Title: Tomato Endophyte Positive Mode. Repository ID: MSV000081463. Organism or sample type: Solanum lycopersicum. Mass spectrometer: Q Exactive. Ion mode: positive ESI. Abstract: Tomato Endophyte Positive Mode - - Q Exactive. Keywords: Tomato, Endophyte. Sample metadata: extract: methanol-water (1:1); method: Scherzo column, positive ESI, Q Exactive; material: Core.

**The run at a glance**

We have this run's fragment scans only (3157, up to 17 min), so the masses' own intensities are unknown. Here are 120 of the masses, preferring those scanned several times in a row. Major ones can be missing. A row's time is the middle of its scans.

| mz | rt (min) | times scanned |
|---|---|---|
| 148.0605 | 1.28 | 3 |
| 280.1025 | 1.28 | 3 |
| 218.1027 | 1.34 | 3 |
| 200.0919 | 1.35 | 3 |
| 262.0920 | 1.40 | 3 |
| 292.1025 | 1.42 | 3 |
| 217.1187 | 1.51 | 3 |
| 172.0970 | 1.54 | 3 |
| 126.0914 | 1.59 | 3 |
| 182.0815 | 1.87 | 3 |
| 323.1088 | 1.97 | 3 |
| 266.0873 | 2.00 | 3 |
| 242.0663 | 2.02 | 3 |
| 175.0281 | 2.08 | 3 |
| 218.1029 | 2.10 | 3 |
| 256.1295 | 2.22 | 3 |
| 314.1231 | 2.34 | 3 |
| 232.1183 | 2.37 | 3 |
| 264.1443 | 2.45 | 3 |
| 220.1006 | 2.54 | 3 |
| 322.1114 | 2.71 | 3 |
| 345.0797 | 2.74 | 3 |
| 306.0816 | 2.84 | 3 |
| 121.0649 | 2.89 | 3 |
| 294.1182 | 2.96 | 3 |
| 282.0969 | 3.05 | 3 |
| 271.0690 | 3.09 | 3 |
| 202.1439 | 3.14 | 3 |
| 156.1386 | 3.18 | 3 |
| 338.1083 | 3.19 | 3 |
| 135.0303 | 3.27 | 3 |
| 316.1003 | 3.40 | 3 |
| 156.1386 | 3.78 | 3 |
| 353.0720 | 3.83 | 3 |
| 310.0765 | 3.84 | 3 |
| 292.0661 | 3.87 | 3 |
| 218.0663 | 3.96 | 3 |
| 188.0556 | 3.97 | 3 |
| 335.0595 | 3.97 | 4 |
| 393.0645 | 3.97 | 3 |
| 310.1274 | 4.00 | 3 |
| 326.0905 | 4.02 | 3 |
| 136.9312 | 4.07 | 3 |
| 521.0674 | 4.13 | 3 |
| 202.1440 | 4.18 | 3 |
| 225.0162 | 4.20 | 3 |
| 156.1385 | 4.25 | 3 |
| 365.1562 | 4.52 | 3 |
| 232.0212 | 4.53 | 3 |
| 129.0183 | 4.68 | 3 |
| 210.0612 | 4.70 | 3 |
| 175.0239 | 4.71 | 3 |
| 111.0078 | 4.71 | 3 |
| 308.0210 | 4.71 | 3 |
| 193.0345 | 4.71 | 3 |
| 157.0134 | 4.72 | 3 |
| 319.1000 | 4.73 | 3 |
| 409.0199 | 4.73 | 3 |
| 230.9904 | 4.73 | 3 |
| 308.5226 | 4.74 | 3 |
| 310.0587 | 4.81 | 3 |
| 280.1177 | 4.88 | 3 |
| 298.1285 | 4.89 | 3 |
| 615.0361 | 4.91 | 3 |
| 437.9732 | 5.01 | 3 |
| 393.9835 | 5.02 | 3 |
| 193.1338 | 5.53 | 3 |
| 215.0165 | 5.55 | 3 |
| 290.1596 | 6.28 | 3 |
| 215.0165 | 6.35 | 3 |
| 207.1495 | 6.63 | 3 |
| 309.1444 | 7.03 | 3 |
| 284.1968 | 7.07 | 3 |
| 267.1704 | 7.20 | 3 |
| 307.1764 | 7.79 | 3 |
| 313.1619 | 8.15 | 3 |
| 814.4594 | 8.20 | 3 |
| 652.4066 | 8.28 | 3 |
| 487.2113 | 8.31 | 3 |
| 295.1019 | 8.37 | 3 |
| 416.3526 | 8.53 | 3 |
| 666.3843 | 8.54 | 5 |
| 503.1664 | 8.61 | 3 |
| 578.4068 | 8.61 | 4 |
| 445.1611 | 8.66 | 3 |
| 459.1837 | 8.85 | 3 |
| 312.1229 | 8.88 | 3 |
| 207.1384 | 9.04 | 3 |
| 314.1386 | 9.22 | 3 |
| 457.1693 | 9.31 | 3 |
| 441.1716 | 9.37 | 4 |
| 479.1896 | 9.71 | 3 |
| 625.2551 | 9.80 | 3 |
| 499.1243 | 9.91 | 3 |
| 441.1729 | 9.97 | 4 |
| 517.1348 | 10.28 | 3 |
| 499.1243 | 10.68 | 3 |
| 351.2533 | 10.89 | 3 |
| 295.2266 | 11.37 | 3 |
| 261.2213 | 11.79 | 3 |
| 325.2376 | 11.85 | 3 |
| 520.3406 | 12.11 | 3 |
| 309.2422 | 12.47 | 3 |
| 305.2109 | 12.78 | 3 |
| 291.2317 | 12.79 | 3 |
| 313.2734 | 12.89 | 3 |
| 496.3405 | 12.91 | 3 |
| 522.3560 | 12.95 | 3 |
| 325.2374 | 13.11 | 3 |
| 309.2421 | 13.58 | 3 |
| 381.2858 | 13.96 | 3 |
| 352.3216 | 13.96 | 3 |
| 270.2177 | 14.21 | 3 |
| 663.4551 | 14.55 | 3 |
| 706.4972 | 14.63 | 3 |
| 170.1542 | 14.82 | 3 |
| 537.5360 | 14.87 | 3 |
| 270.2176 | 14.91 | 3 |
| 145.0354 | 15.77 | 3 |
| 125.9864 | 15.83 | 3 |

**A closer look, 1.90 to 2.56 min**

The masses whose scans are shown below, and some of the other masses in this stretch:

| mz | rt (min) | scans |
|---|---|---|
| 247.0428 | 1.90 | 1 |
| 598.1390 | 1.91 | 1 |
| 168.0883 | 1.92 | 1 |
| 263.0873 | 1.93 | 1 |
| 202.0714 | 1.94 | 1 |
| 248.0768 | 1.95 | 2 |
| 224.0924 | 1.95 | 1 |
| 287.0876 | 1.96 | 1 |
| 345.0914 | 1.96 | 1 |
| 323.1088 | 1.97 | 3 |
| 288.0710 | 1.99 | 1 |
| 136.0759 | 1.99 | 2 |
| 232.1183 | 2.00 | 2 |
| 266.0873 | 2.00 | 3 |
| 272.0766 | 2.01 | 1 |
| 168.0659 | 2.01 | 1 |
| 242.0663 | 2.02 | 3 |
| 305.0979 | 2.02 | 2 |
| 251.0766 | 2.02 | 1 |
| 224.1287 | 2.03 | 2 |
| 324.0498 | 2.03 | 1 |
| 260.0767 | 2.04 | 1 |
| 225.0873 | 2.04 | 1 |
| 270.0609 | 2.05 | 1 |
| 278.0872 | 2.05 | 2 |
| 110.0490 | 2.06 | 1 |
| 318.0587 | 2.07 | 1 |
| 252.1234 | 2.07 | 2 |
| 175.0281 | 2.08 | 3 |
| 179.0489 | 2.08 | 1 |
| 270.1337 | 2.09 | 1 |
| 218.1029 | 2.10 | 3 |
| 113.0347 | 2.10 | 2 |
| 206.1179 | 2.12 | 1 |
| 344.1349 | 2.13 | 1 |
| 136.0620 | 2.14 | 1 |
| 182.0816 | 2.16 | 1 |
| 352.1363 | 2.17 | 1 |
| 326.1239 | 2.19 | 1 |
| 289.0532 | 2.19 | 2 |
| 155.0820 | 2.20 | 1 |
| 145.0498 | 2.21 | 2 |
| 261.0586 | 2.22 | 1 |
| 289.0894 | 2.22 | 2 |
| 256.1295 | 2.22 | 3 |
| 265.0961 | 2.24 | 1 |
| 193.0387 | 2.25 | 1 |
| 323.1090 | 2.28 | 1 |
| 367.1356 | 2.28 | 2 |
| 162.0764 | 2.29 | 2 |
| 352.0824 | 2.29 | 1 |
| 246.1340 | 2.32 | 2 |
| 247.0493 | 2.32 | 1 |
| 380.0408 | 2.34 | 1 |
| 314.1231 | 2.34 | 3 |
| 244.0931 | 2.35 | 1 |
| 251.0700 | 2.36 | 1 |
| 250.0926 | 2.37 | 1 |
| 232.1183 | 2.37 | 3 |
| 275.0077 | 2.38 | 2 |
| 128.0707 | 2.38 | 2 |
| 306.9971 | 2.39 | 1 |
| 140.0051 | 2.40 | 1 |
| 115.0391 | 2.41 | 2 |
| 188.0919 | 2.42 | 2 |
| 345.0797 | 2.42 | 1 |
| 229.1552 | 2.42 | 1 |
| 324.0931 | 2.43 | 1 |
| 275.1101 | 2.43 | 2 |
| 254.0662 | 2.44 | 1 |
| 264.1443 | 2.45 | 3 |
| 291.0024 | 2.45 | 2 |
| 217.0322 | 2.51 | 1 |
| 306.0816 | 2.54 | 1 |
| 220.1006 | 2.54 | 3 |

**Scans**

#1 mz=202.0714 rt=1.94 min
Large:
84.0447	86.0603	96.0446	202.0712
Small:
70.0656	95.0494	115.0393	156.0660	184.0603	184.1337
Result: The ion is C8H12NO5+.
Peaks: 70.0656 C4H8N+ (C4H4O5 lost) | 84.0447 C4H6NO+ (C4H6O4 lost) | 86.0603 C4H8NO+ (C4H4O4 lost) | 95.0494 C6H7O+ (C2H5NO4 lost) | 96.0446 C5H6NO+ (C3H6O4 lost) | 115.0393 C5H7O3+ (C3H5NO2 lost) | 156.0660 C7H10NO3+ (CH2O2 lost) | 184.0603 C8H10NO4+ (H2O lost) | 202.0712 C8H12NO5+ (precursor)

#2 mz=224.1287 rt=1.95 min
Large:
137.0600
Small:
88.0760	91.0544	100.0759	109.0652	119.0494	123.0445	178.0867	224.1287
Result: The ion is C12H18NO3+.
Peaks: 88.0760 C4H10NO+ (C8H8O2 lost) | 91.0544 C7H7+ (C5H11NO3 lost) | 119.0494 C8H7O+ (C4H11NO2 lost) | 137.0600 C8H9O2+ (C4H9NO lost) | 178.0867 C10H12NO2+ (C2H6O lost) | 224.1287 C12H18NO3+ (precursor)

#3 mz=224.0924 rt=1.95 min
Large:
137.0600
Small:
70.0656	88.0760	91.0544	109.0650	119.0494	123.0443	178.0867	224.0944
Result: Ion C11H14NO4+, likely [M+H]+ of C11H13NO4; structure open.
Peaks: 88.0760 C4H10NO+ (C7H4O3 lost) | 91.0544 C7H7+ (C4H7NO4 lost) | 119.0494 C8H7O+ (C3H7NO3 lost) | 137.0600 C8H9O2+ (C3H5NO2 lost) | 178.0867 C10H12NO2+ (CH2O2 lost) | 224.0944 C11H14NO4+ (precursor)
Candidates for C11H13NO4 [M+H]+, with the chance of each: N-[2-(3,4-dihydroxyphenyl)ethyl]-2-oxopropanamide, CC(=O)C(=O)NCCc1ccc(O)c(O)c1 26% | CC(=O)N(C=O)CCc1ccc(O)c(O)c1 (in silico) 3% | C=C(NCCc1ccc(O)c(O)c1)C(=O)O (in silico) 3% | not listed 68%

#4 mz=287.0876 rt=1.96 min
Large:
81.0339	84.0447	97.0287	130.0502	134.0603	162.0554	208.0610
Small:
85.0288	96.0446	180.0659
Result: Best ion formula, uncertain: C11H15N2O7+.
Peaks: 81.0339 C5H5O+ | 84.0447 C4H6NO+ | 85.0288 C4H5O2+ | 96.0446 C5H6NO+ (C6H9NO6 lost) | 97.0287 C5H5O2+ (C6H10N2O5 lost) | 130.0502 C5H8NO3+ (C6H7NO4 lost) | 134.0603 C8H8NO+ (C3H7NO6 lost) | 162.0554 C9H8NO2+ (C2H7NO5 lost) | 180.0659 C9H10NO3+ (C2H5NO4 lost) | 208.0610 C10H10NO4+ (CH5NO3 lost)

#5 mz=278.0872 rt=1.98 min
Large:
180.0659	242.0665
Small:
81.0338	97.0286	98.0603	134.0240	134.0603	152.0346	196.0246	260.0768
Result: The ion is C10H16NO8+.
Peaks: 81.0338 C5H5O+ (C5H11NO7 lost) | 97.0286 C5H5O2+ (C5H11NO6 lost) | 98.0603 C5H8NO+ (C5H8O7 lost) | 134.0240 C7H4NO2+ | 134.0603 C8H8NO+ | 152.0346 C7H6NO3+ | 180.0659 C9H10NO3+ | 196.0246 C8H6NO5+ | 242.0665 C10H12NO6+ (2 H2O lost) | 260.0768 C10H14NO7+ (H2O lost)

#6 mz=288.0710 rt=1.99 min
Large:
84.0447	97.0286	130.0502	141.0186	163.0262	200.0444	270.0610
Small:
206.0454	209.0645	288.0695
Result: Best ion formula, uncertain: C11H14NO8+.
Peaks: 84.0447 C4H6NO+ | 97.0286 C5H5O2+ (C6H9NO6 lost) | 130.0502 C5H8NO3+ (C6H6O5 lost) | 141.0186 C6H5O4+ (C5H9NO4 lost) | 163.0262 C8H5NO3+• | 206.0454 C10H8NO4+ | 270.0610 C11H12NO7+ (H2O lost) | 288.0695 C11H14NO8+ (precursor)

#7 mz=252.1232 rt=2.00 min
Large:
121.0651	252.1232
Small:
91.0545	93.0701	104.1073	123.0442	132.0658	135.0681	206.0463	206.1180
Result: The ion is C13H18NO4+.
Peaks: 91.0545 C7H7+ (C6H11NO4 lost) | 93.0701 C7H9+ (C6H9NO4 lost) | 104.1073 C5H14NO+ (C8H4O3 lost) | 121.0651 C8H9O+ (C5H9NO3 lost) | 123.0442 C7H7O2+ (C6H11NO2 lost) | 132.0658 C5H10NO3+ (C8H8O lost) | 135.0681 C8H9NO+• | 206.1180 C12H16NO2+ (CH2O2 lost) | 252.1232 C13H18NO4+ (precursor)

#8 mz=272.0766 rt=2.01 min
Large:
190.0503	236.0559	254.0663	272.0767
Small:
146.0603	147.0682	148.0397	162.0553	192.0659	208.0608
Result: Ion C11H14NO7+, likely [M+H]+ of C11H13NO7; structure open.
Peaks: 146.0603 C9H8NO+ (C2H6O6 lost) | 147.0682 C9H9NO+• | 148.0397 C8H6NO2+ (C3H8O5 lost) | 162.0553 C9H8NO2+ (C2H6O5 lost) | 190.0503 C10H8NO3+ | 192.0659 C10H10NO3+ (CH4O4 lost) | 208.0608 C10H10NO4+ (CH2O2 + H2O lost) | 236.0559 C11H10NO5+ (2 H2O lost) | 254.0663 C11H12NO6+ (H2O lost) | 272.0767 C11H14NO7+ (precursor)

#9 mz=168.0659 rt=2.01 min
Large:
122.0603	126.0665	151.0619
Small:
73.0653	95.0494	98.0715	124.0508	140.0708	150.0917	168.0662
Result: Best ion formula, uncertain: C8H10NO3+. Possibly formed in the source.

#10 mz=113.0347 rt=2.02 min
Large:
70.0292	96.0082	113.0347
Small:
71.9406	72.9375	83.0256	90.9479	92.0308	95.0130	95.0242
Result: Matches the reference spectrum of Uracil. Formula C4H4N2O2, ion [M+H]+, structure O=c1cc[nH]c(=O)[nH]1.
Peaks: 70.0292 C3H4NO+ (HNCO lost) | 95.0242 C4H3N2O+ (H2O lost) | 96.0082 C4H2NO2+ (NH3 lost) | 113.0347 C4H5N2O2+ (precursor)

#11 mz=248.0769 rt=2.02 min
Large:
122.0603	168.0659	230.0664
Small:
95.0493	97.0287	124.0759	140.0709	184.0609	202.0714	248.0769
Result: The ion is C9H14NO7+.
Peaks: 95.0493 C6H7O+ (C3H7NO6 lost) | 97.0287 C5H5O2+ (C4H9NO5 lost) | 122.0603 C7H8NO+ (C2H6O6 lost) | 124.0759 C7H10NO+ (C2H4O6 lost) | 168.0659 C8H10NO3+ (CH4O4 lost) | 184.0609 C8H10NO4+ (CH2O2 + H2O lost) | 202.0714 C8H12NO5+ (CH2O2 lost) | 230.0664 C9H12NO6+ (H2O lost) | 248.0769 C9H14NO7+ (precursor)

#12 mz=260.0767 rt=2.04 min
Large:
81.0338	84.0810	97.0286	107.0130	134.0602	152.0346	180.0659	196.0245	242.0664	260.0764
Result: The ion is C10H14NO7+.
Peaks: 81.0338 C5H5O+ (C5H9NO6 lost) | 84.0810 C5H10N+ (C5H4O7 lost) | 97.0286 C5H5O2+ (C5H9NO5 lost) | 134.0602 C8H8NO+ (C2H6O6 lost) | 152.0346 C7H6NO3+ (C3H8O4 lost) | 180.0659 C9H10NO3+ (CH4O4 lost) | 196.0245 C8H6NO5+ | 242.0664 C10H12NO6+ (H2O lost) | 260.0764 C10H14NO7+ (precursor)

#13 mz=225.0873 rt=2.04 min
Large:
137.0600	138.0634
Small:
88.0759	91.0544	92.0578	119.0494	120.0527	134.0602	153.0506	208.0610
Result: The ion is C10H13N2O4+.
Peaks: 88.0759 C4H10NO+ (C6H3NO3 lost) | 91.0544 C7H7+ (C3H6N2O4 lost) | 119.0494 C8H7O+ (C2H6N2O3 lost) | 134.0602 C8H8NO+ (C2H5NO3 lost) | 137.0600 C8H9O2+ (C2H4N2O2 lost) | 208.0610 C10H10NO4+ (NH3 lost)

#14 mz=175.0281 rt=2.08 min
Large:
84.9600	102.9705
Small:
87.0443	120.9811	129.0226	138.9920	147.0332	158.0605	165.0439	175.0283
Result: Probably not a sample metabolite as such: calcium adduct ion, CaC5H11O4+.

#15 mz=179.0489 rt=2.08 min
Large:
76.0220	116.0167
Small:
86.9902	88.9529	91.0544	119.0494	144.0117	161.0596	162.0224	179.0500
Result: [M+H]+ of C5H10N2O3S. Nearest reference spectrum Cys-gly, C(=O)(O)CN=C(O)C(N)CS; the fit is partial, so an isomer is as likely.
Peaks: 76.0220 C2H6NS+ (C3H5NO3 lost) | 86.9902 C3H3OS+ (C2H8N2O2 lost) | 116.0167 C4H6NOS+ (CH5NO2 lost) | 144.0117 C5H6NO2S+ (H2O + NH3 lost) | 162.0224 C5H8NO3S+ (NH3 lost) | 179.0500 C5H11N2O3S+ (precursor)

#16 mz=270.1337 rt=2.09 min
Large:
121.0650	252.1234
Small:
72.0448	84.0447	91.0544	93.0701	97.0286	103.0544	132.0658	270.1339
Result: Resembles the [M+H]+ spectrum of 3-hydroxypentanoyl tyramine (CCC(O)CC(=O)NCCc1ccc(O)cc1, m/z 238.1438); the precursor differs by +O2. (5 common, 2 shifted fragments) That gives C13H19NO5 ([M+H]+). Most simply two more oxygens, position undetermined. The link is tentative.
Peaks: 91.0544 C7H7+ (C6H13NO5 lost) | 93.0701 C7H9+ (C6H11NO5 lost) | 103.0544 C8H7+ (C5H13NO5 lost) | 121.0650 C8H9O+ (C5H11NO4 lost) | 132.0658 C5H10NO3+ (C8H10O2 lost) | 252.1234 C13H18NO4+ (H2O lost) | 270.1339 C13H20NO5+ (precursor)

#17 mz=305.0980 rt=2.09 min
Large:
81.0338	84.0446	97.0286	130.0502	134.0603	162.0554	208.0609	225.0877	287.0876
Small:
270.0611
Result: Best formula C11H16N2O8 as [M+H]+; not identified further.
Peaks: 81.0338 C5H5O+ | 84.0446 C4H6NO+ | 97.0286 C5H5O2+ | 130.0502 C5H8NO3+ (C6H9NO5 lost) | 134.0603 C8H8NO+ (C3H9NO7 lost) | 162.0554 C9H8NO2+ | 208.0609 C10H10NO4+ | 225.0877 C10H13N2O4+ (CH4O4 lost) | 270.0611 C11H12NO7+ (H2O + NH3 lost) | 287.0876 C11H15N2O7+ (H2O lost)

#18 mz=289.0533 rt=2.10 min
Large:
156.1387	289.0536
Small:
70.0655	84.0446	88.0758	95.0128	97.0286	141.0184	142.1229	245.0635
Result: Mass differences fit CO2 to 245.0635. By mass alone: 97.0286 C5H5O2+, 95.0128 C5H3O2+, 88.0758 C4H10NO+, 84.0446 C4H6NO+, 70.0655 C4H8N+.

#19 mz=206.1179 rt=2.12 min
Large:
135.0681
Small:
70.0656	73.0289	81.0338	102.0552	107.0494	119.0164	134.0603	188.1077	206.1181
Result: The ion is C12H16NO2+.
Peaks: 73.0289 C3H5O2+ (C9H11N lost) | 102.0552 C4H8NO2+ (C8H8 lost) | 107.0494 C7H7O+ (C5H9NO lost) | 134.0603 C8H8NO+ (C4H8O lost) | 135.0681 C8H9NO+• | 188.1077 C12H14NO+ (H2O lost) | 206.1181 C12H16NO2+ (precursor)

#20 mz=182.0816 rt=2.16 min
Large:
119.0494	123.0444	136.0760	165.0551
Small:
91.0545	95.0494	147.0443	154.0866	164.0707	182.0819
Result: The ion is C9H12NO3+.
Peaks: 91.0545 C7H7+ (C2H5NO3 lost) | 95.0494 C6H7O+ (C3H5NO2 lost) | 119.0494 C8H7O+ (CH5NO2 lost) | 123.0444 C7H7O2+ (C2H5NO lost) | 136.0760 C8H10NO+ (CH2O2 lost) | 147.0443 C9H7O2+ (H2O + NH3 lost) | 165.0551 C9H9O3+ (NH3 lost) | 182.0819 C9H12NO3+ (precursor)

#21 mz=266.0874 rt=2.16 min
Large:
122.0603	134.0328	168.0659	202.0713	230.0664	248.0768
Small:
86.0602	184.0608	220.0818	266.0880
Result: Ion C9H16NO8+, likely [M+H]+ of C9H15NO8; structure open.
Peaks: 86.0602 C4H8NO+ (C5H8O7 lost) | 122.0603 C7H8NO+ | 168.0659 C8H10NO3+ | 184.0608 C8H10NO4+ | 202.0713 C8H12NO5+ (CH2O2 + H2O lost) | 220.0818 C8H14NO6+ (CH2O2 lost) | 230.0664 C9H12NO6+ (2 H2O lost) | 248.0768 C9H14NO7+ (H2O lost) | 266.0880 C9H16NO8+ (precursor)
Candidates for C9H15NO8 [M+H]+, with the chance of each: CC(NC(=O)C1OC(O)C(O)C(O)C1O)C(=O)O (in silico) 12% | CC(NC(=O)C(O)C(O)C(O)C(O)C=O)C(=O)O (in silico) 4% | not listed 84%

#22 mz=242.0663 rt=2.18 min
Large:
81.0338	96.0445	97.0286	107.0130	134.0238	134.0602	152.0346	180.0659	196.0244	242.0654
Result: The ion is C10H12NO6+.
Peaks: 81.0338 C5H5O+ (C5H7NO5 lost) | 96.0445 C5H6NO+ (C5H6O5 lost) | 97.0286 C5H5O2+ (C5H7NO4 lost) | 134.0238 C7H4NO2+ (C3H8O4 lost) | 134.0602 C8H8NO+ (C2H4O5 lost) | 152.0346 C7H6NO3+ (C3H6O3 lost) | 180.0659 C9H10NO3+ (CH2O3 lost) | 196.0244 C8H6NO5+ (C2H6O lost) | 242.0654 C10H12NO6+ (precursor)

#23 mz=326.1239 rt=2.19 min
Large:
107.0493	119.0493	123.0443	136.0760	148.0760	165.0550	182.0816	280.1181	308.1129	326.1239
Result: The ion is C15H20NO7+.
Peaks: 107.0493 C7H7O+ | 119.0493 C8H7O+ | 123.0443 C7H7O2+ | 136.0760 C8H10NO+ (C7H10O6 lost) | 148.0760 C9H10NO+ (C6H10O6 lost) | 165.0550 C9H9O3+ (C6H11NO4 lost) | 182.0816 C9H12NO3+ (C6H8O4 lost) | 280.1181 C14H18NO5+ (CH2O2 lost) | 308.1129 C15H18NO6+ (H2O lost) | 326.1239 C15H20NO7+ (precursor)

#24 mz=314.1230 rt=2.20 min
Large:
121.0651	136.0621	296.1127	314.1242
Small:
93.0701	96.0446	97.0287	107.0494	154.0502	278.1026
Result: Ion C14H20NO7+, likely [M+H]+ of C14H19NO7; structure open.
Peaks: 93.0701 C7H9+ | 96.0446 C5H6NO+ | 97.0287 C5H5O2+ | 107.0494 C7H7O+ | 121.0651 C8H9O+ (C6H11NO6 lost) | 154.0502 C7H8NO3+ (C7H12O4 lost) | 278.1026 C14H16NO5+ (2 H2O lost) | 296.1127 C14H18NO6+ (H2O lost) | 314.1242 C14H20NO7+ (precursor)

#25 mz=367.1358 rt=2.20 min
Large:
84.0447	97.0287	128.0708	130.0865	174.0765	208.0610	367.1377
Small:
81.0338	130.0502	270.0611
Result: Ion C13H23N2O10+, likely [M+H]+ of C13H22N2O10; structure open.
Peaks: 81.0338 C5H5O+ | 84.0447 C4H6NO+ | 97.0287 C5H5O2+ | 128.0708 C6H10NO2+ | 130.0502 C5H8NO3+ | 130.0865 C6H12NO2+ | 174.0765 C7H12NO4+ (C6H11NO6 lost) | 208.0610 C10H10NO4+ | 270.0611 C11H12NO7+ | 367.1377 C13H23N2O10+ (precursor)
Candidates for C13H22N2O10 [M+H]+, with the chance of each: O=C(CCC(NC(=O)C1OC(O)C(O)C(O)C1O)C(=O)O)NCCO (in silico) 13% | not listed 87%

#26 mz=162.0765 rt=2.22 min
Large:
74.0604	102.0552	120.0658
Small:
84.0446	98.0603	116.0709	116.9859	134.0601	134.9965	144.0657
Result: Ion C6H12NO4+, likely [M+H]+ of C6H11NO4; structure open.
Peaks: 74.0604 C3H8NO+ (C3H4O3 lost) | 84.0446 C4H6NO+ (C2H6O3 lost) | 98.0603 C5H8NO+ (CH2O2 + H2O lost) | 102.0552 C4H8NO2+ (C2H4O2 lost) | 116.0709 C5H10NO2+ (CH2O2 lost) | 120.0658 C4H10NO3+ (C2H2O lost) | 144.0657 C6H10NO3+ (H2O lost)
Candidates for C6H11NO4 [M+H]+, with the chance of each: N-acetyl-threonine, CC(=O)NC(C(=O)O)C(C)O 35% | not listed 65%

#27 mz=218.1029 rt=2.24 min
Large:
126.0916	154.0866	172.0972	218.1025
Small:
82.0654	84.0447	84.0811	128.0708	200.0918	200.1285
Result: Ion C9H16NO5+, likely [M+H]+ of C9H15NO5; structure open. Likely class: Carboxylic acids and derivatives.
Peaks: 82.0654 C5H8N+ (C4H8O5 lost) | 84.0447 C4H6NO+ (C5H10O4 lost) | 84.0811 C5H10N+ (C4H6O5 lost) | 126.0916 C7H12NO+ (C2H4O4 lost) | 128.0708 C6H10NO2+ (C3H6O3 lost) | 154.0866 C8H12NO2+ (CH2O2 + H2O lost) | 172.0972 C8H14NO3+ (CH2O2 lost) | 200.0918 C9H14NO4+ (H2O lost) | 218.1025 C9H16NO5+ (precursor)
Candidates for C9H15NO5 [M+H]+, with the chance of each: 6-amino-3,3-dimethyl-2-oxoheptanedioic acid, CC(C)(CCC(N)C(=O)O)C(=O)C(=O)O 12% | NC(CCCCCC(=O)C(=O)O)C(=O)O (in silico) 8% | 2-amino-8-hydroxy-6,7-dioxononanoic acid, CC(O)C(=O)C(=O)CCCC(N)C(=O)O 5% | not listed 75%

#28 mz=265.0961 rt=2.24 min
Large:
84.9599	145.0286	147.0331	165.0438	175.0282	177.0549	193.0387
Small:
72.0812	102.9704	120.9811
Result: Probably not a sample metabolite as such: calcium adduct ion, CaC9H21O6+.

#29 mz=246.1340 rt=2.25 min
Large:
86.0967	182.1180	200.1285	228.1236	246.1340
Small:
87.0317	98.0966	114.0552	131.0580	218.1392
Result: The ion is C11H20NO5+. Likely class: Carboxylic acids and derivatives.
Peaks: 86.0967 C5H12N+ (C6H8O5 lost) | 98.0966 C6H12N+ (C5H8O5 lost) | 114.0552 C5H8NO2+ (C6H12O3 lost) | 182.1180 C10H16NO2+ (CH2O2 + H2O lost) | 200.1285 C10H18NO3+ (CH2O2 lost) | 218.1392 C10H20NO4+ (CO lost) | 228.1236 C11H18NO4+ (H2O lost) | 246.1340 C11H20NO5+ (precursor)

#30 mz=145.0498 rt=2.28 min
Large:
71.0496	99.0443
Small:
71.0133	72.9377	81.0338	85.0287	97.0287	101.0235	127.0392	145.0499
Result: The ion is C6H9O4+.
Peaks: 71.0496 C4H7O+ (C2H2O3 lost) | 81.0338 C5H5O+ (CH2O2 + H2O lost) | 85.0287 C4H5O2+ (C2H4O2 lost) | 99.0443 C5H7O2+ (CH2O2 lost) | 127.0392 C6H7O3+ (H2O lost) | 145.0499 C6H9O4+ (precursor)

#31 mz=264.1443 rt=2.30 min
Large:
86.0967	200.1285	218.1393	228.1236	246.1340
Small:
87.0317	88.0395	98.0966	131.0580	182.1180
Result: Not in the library, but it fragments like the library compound (CC(C)CC(NC(C=O)C(O)C(O)C(O)CO)C(=O)O) offset by -30.0106 = -CH2O. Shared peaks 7, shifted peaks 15. Formula C11H21NO6, [M+H]+. Treat the relationship as a lead only.
Peaks: 86.0967 C5H12N+ (C6H10O6 lost) | 88.0395 C3H6NO2+ (C8H16O4 lost) | 98.0966 C6H12N+ (C5H10O6 lost) | 182.1180 C10H16NO2+ | 200.1285 C10H18NO3+ (CH2O2 + H2O lost) | 218.1393 C10H20NO4+ (CH2O2 lost) | 228.1236 C11H18NO4+ (2 H2O lost) | 246.1340 C11H20NO5+ (H2O lost)

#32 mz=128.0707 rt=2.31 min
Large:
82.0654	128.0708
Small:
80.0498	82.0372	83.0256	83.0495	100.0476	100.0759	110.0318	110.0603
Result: The ion is C6H10NO2+.
Peaks: 80.0498 C5H6N+ (CH4O2 lost) | 82.0654 C5H8N+ (CH2O2 lost) | 83.0495 C5H7O+ (CH3NO lost) | 100.0759 C5H10NO+ (CO lost) | 110.0603 C6H8NO+ (H2O lost) | 128.0708 C6H10NO2+ (precursor)

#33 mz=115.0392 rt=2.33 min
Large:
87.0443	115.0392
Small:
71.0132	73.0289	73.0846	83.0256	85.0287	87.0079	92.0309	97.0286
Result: The ion is C5H7O3+.
Peaks: 87.0079 C3H3O3+ (C2H4 lost) | 87.0443 C4H7O2+ (CO lost) | 97.0286 C5H5O2+ (H2O lost) | 115.0392 C5H7O3+ (precursor)

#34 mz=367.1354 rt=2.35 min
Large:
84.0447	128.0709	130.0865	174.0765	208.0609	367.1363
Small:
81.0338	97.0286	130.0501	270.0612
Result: Ion C13H23N2O10+, likely [M+H]+ of C13H22N2O10; structure open.
Peaks: 81.0338 C5H5O+ | 84.0447 C4H6NO+ | 97.0286 C5H5O2+ | 128.0709 C6H10NO2+ | 130.0501 C5H8NO3+ | 130.0865 C6H12NO2+ | 174.0765 C7H12NO4+ (C6H11NO6 lost) | 208.0609 C10H10NO4+ | 270.0612 C11H12NO7+ | 367.1363 C13H23N2O10+ (precursor)
Candidates for C13H22N2O10 [M+H]+, with the chance of each: O=C(CCC(NC(=O)C1OC(O)C(O)C(O)C1O)C(=O)O)NCCO (in silico) 13% | not listed 87%

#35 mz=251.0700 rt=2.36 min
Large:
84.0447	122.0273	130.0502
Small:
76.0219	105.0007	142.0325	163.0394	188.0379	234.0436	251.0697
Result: [M+H]+, C8H14N2O5S, NC(CCC(=O)NC(CS)C(=O)O)C(=O)O, gamma-Glutamylcysteine [level 2].
Peaks: 76.0219 C2H6NS+ (C6H9NO5 lost) | 84.0447 C4H6NO+ (C4H9NO4S lost) | 105.0007 C3H5O2S+ (C5H10N2O3 lost) | 122.0273 C3H8NO2S+ (C5H7NO3 lost) | 130.0502 C5H8NO3+ (*C(=O)CCC(N)C(=O)O) | 142.0325 C6H8NOS+ (C2H7NO4 lost) | 188.0379 C7H10NO3S+ (CH5NO2 lost) | 234.0436 C8H12NO5S+ (NH3 lost) | 251.0697 C8H15N2O5S+ (precursor)

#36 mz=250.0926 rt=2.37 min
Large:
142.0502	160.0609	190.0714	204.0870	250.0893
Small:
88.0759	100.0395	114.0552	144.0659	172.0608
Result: Ion C9H16NO7+, likely [M+H]+ of C9H15NO7; structure open.
Peaks: 88.0759 C4H10NO+ (C5H6O6 lost) | 100.0395 C4H6NO2+ (C5H10O5 lost) | 114.0552 C5H8NO2+ (C4H8O5 lost) | 142.0502 C6H8NO3+ (C3H8O4 lost) | 144.0659 C6H10NO3+ (C3H6O4 lost) | 160.0609 C6H10NO4+ (C3H6O3 lost) | 172.0608 C7H10NO4+ (C2H6O3 lost) | 190.0714 C7H12NO5+ (C2H4O2 lost) | 204.0870 C8H14NO5+ (CH2O2 lost)
Candidates for C9H15NO7 [M+H]+, with the chance of each: CC(O)C(NC(CCC(=O)O)C(=O)O)C(=O)O 36% | not listed 64%

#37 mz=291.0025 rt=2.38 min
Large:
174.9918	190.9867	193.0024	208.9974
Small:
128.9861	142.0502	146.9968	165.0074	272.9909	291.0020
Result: Mass differences fit H2O to 272.9909. By mass alone: 142.0502 C6H8NO3+.

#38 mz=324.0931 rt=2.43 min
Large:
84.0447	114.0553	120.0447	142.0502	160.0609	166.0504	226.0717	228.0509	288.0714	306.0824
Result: The ion is C11H18NO10+.
Peaks: 84.0447 C4H6NO+ | 114.0553 C5H8NO2+ | 120.0447 C7H6NO+ | 142.0502 C6H8NO3+ (C5H10O7 lost) | 160.0609 C6H10NO4+ (C5H8O6 lost) | 166.0504 C8H8NO3+ | 226.0717 C10H12NO5+ | 228.0509 C9H10NO6+ | 288.0714 C11H14NO8+ (2 H2O lost) | 306.0824 C11H16NO9+ (H2O lost)

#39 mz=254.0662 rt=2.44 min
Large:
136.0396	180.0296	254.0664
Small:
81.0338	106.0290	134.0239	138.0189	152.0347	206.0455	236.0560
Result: The ion is C11H12NO6+.
Peaks: 81.0338 C5H5O+ (C6H7NO5 lost) | 106.0290 C6H4NO+ (C5H8O5 lost) | 134.0239 C7H4NO2+ (C4H8O4 lost) | 136.0396 C7H6NO2+ (C4H6O4 lost) | 138.0189 C6H4NO3+ (C5H8O3 lost) | 152.0347 C7H6NO3+ (C4H6O3 lost) | 180.0296 C8H6NO4+ (C3H6O2 lost) | 206.0455 C10H8NO4+ (CH4O2 lost) | 236.0560 C11H10NO5+ (H2O lost) | 254.0664 C11H12NO6+ (precursor)

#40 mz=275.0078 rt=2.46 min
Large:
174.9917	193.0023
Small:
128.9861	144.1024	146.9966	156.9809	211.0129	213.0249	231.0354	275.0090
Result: Reads as metal adduct ion.

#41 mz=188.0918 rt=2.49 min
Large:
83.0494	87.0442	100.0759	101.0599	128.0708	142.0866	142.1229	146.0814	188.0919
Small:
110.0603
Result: Ion C8H14NO4+, likely [M+H]+ of C8H13NO4; structure open.
Peaks: 83.0494 C5H7O+ (C3H7NO3 lost) | 87.0442 C4H7O2+ (C4H7NO2 lost) | 100.0759 C5H10NO+ (C3H4O3 lost) | 101.0599 C5H9O2+ (C3H5NO2 lost) | 110.0603 C6H8NO+ (C2H6O3 lost) | 128.0708 C6H10NO2+ (C2H4O2 lost) | 142.0866 C7H12NO2+ (CH2O2 lost) | 146.0814 C6H12NO3+ (C2H2O lost) | 188.0919 C8H14NO4+ (precursor)
Candidates for C8H13NO4 [M+H]+, with the chance of each: Alaremycin 2, CC(=O)NC(C)C(=O)CCC(=O)O 25% | CC(C)C(=O)C(=O)NC(C)C(=O)O (in silico) 3% | 6-acetamido-2-oxohexanoic acid, CC(=O)NCCCCC(=O)C(=O)O 3% | not listed 69%

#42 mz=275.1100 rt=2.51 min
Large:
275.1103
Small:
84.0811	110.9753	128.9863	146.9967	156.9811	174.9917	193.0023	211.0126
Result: Best ion formula, uncertain: C10H20NaO7+. This scan alone may not settle the call.

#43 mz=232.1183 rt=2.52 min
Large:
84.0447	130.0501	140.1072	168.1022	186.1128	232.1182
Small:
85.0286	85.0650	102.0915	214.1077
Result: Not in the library, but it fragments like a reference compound (CCCNC(CCC(=O)O)C(=O)O) offset by +42.0106 = +C2H2O. 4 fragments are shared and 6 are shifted. Ion C10H18NO5+, neutral C10H17NO5. The formula is firmer than the structure.
Peaks: 84.0447 C4H6NO+ (C6H12O4 lost) | 85.0286 C4H5O2+ (C6H13NO3 lost) | 102.0915 C5H12NO+ (C5H6O4 lost) | 130.0501 C5H8NO3+ (C5H10O2 lost) | 140.1072 C8H14NO+ (C2H4O4 lost) | 168.1022 C9H14NO2+ (CH2O2 + H2O lost) | 186.1128 C9H16NO3+ (CH2O2 lost) | 214.1077 C10H16NO4+ (H2O lost) | 232.1182 C10H18NO5+ (precursor)

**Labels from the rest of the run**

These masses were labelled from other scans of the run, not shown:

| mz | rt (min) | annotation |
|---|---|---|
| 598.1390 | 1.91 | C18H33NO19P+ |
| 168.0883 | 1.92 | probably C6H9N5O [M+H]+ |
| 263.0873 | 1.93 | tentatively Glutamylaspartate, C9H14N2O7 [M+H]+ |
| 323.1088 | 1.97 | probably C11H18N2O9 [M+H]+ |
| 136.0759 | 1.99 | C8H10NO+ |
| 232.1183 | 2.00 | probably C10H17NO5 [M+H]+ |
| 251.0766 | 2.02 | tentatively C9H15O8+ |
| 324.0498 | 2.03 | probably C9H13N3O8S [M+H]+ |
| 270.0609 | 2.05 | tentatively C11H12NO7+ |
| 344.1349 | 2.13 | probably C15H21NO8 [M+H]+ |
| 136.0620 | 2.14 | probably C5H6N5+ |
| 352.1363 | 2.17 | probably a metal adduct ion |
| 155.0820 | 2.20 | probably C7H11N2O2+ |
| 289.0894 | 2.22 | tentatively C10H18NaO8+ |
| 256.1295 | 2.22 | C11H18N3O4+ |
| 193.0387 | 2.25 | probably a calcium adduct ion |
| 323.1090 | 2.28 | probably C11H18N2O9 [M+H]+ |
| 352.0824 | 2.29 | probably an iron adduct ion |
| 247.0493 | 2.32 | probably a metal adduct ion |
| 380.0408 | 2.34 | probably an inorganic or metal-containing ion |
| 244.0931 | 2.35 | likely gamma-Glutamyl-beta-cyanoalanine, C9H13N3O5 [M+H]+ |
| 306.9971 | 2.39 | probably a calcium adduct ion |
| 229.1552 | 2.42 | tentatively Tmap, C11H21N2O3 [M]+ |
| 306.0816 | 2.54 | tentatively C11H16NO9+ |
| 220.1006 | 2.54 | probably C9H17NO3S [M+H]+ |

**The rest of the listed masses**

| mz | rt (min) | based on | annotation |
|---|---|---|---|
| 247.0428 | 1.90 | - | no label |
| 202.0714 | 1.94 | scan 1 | C8H12NO5+ |
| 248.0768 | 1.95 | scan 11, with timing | probably [M+H-H2O]+ of the molecule that gives 266.0873 (C9H15NO8) |
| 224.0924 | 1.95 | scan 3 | probably C11H13NO4 [M+H]+ |
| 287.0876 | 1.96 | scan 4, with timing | probably [M+H-2H2O]+ of the molecule that gives 323.1088 (C11H18N2O9) |
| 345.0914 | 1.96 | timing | probably [M+Na]+ of the molecule that gives 323.1088 (C11H18N2O9) |
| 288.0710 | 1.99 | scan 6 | tentatively C11H14NO8+ |
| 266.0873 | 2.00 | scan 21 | probably C9H15NO8 [M+H]+ |
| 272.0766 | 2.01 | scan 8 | probably C11H13NO7 [M+H]+ |
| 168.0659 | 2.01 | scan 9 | tentatively C8H10NO3+ |
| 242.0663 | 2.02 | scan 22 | C10H12NO6+ |
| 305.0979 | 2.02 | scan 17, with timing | probably [M+H-H2O]+ of the molecule that gives 323.1088 (C11H18N2O9) |
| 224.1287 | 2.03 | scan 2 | C12H18NO3+ |
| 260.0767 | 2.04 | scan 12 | C10H14NO7+ |
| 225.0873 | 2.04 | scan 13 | C10H13N2O4+ |
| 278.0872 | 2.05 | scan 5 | C10H16NO8+ |
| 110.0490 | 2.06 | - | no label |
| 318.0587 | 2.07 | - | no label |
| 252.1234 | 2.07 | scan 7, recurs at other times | C13H18NO4+ (perhaps background, or a peak's tail) |
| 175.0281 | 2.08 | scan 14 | probably a calcium adduct ion |
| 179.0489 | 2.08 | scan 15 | tentatively Cys-gly or an isomer, C5H10N2O3S [M+H]+ |
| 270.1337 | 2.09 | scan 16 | probably C13H19NO5 [M+H]+ |
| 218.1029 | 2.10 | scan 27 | probably C9H15NO5 [M+H]+ |
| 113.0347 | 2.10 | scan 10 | putatively Uracil, C4H4N2O2 [M+H]+ |
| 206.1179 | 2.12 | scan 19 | C12H16NO2+ |
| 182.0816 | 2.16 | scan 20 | C9H12NO3+ |
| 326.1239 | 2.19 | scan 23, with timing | probably [M+H-H2O]+ of the molecule that gives 344.1349 (C15H21NO8) |
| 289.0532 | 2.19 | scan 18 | no label |
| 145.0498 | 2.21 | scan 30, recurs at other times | C6H9O4+ (perhaps background, or a peak's tail) |
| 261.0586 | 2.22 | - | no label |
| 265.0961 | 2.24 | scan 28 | probably a calcium adduct ion |
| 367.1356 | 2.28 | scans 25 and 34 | probably C13H22N2O10 [M+H]+ |
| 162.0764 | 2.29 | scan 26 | probably C6H11NO4 [M+H]+ |
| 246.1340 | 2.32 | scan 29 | C11H20NO5+ |
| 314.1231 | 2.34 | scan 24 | probably C14H19NO7 [M+H]+ |
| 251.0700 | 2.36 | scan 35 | putatively gamma-Glutamylcysteine, C8H14N2O5S [M+H]+ |
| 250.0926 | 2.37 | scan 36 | probably C9H15NO7 [M+H]+ |
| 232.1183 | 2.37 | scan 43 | C10H18NO5+ |
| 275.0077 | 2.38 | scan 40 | probably a metal adduct ion |
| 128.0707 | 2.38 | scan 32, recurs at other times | C6H10NO2+ (perhaps background, or a peak's tail) |
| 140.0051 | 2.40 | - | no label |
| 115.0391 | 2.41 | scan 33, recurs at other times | C5H7O3+ (perhaps background, or a peak's tail) |
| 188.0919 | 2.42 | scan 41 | probably C8H13NO4 [M+H]+ |
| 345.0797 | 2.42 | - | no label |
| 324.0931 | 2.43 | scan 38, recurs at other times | C11H18NO10+ (perhaps background, or a peak's tail) |
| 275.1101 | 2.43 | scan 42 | tentatively C10H20NaO7+ |
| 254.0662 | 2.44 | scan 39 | C11H12NO6+ |
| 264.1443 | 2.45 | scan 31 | probably C11H21NO6 [M+H]+ |
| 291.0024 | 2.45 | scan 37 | no label |
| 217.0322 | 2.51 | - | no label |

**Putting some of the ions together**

- At 1.97 min, 4 masses probably come from one molecule, C11H18N2O9: 323.1088 [M+H]+, 345.0914 [M+Na]+, 305.0979 [M+H-H2O]+ and 287.0876 [M+H-2H2O]+.
- At 2.00 min, 2 masses probably come from one molecule, C9H15NO8: 266.0873 [M+H]+ and 248.0768 [M+H-H2O]+.
- At 2.13 min, 2 masses probably come from one molecule, C15H21NO8: 344.1349 [M+H]+ and 326.1239 [M+H-H2O]+.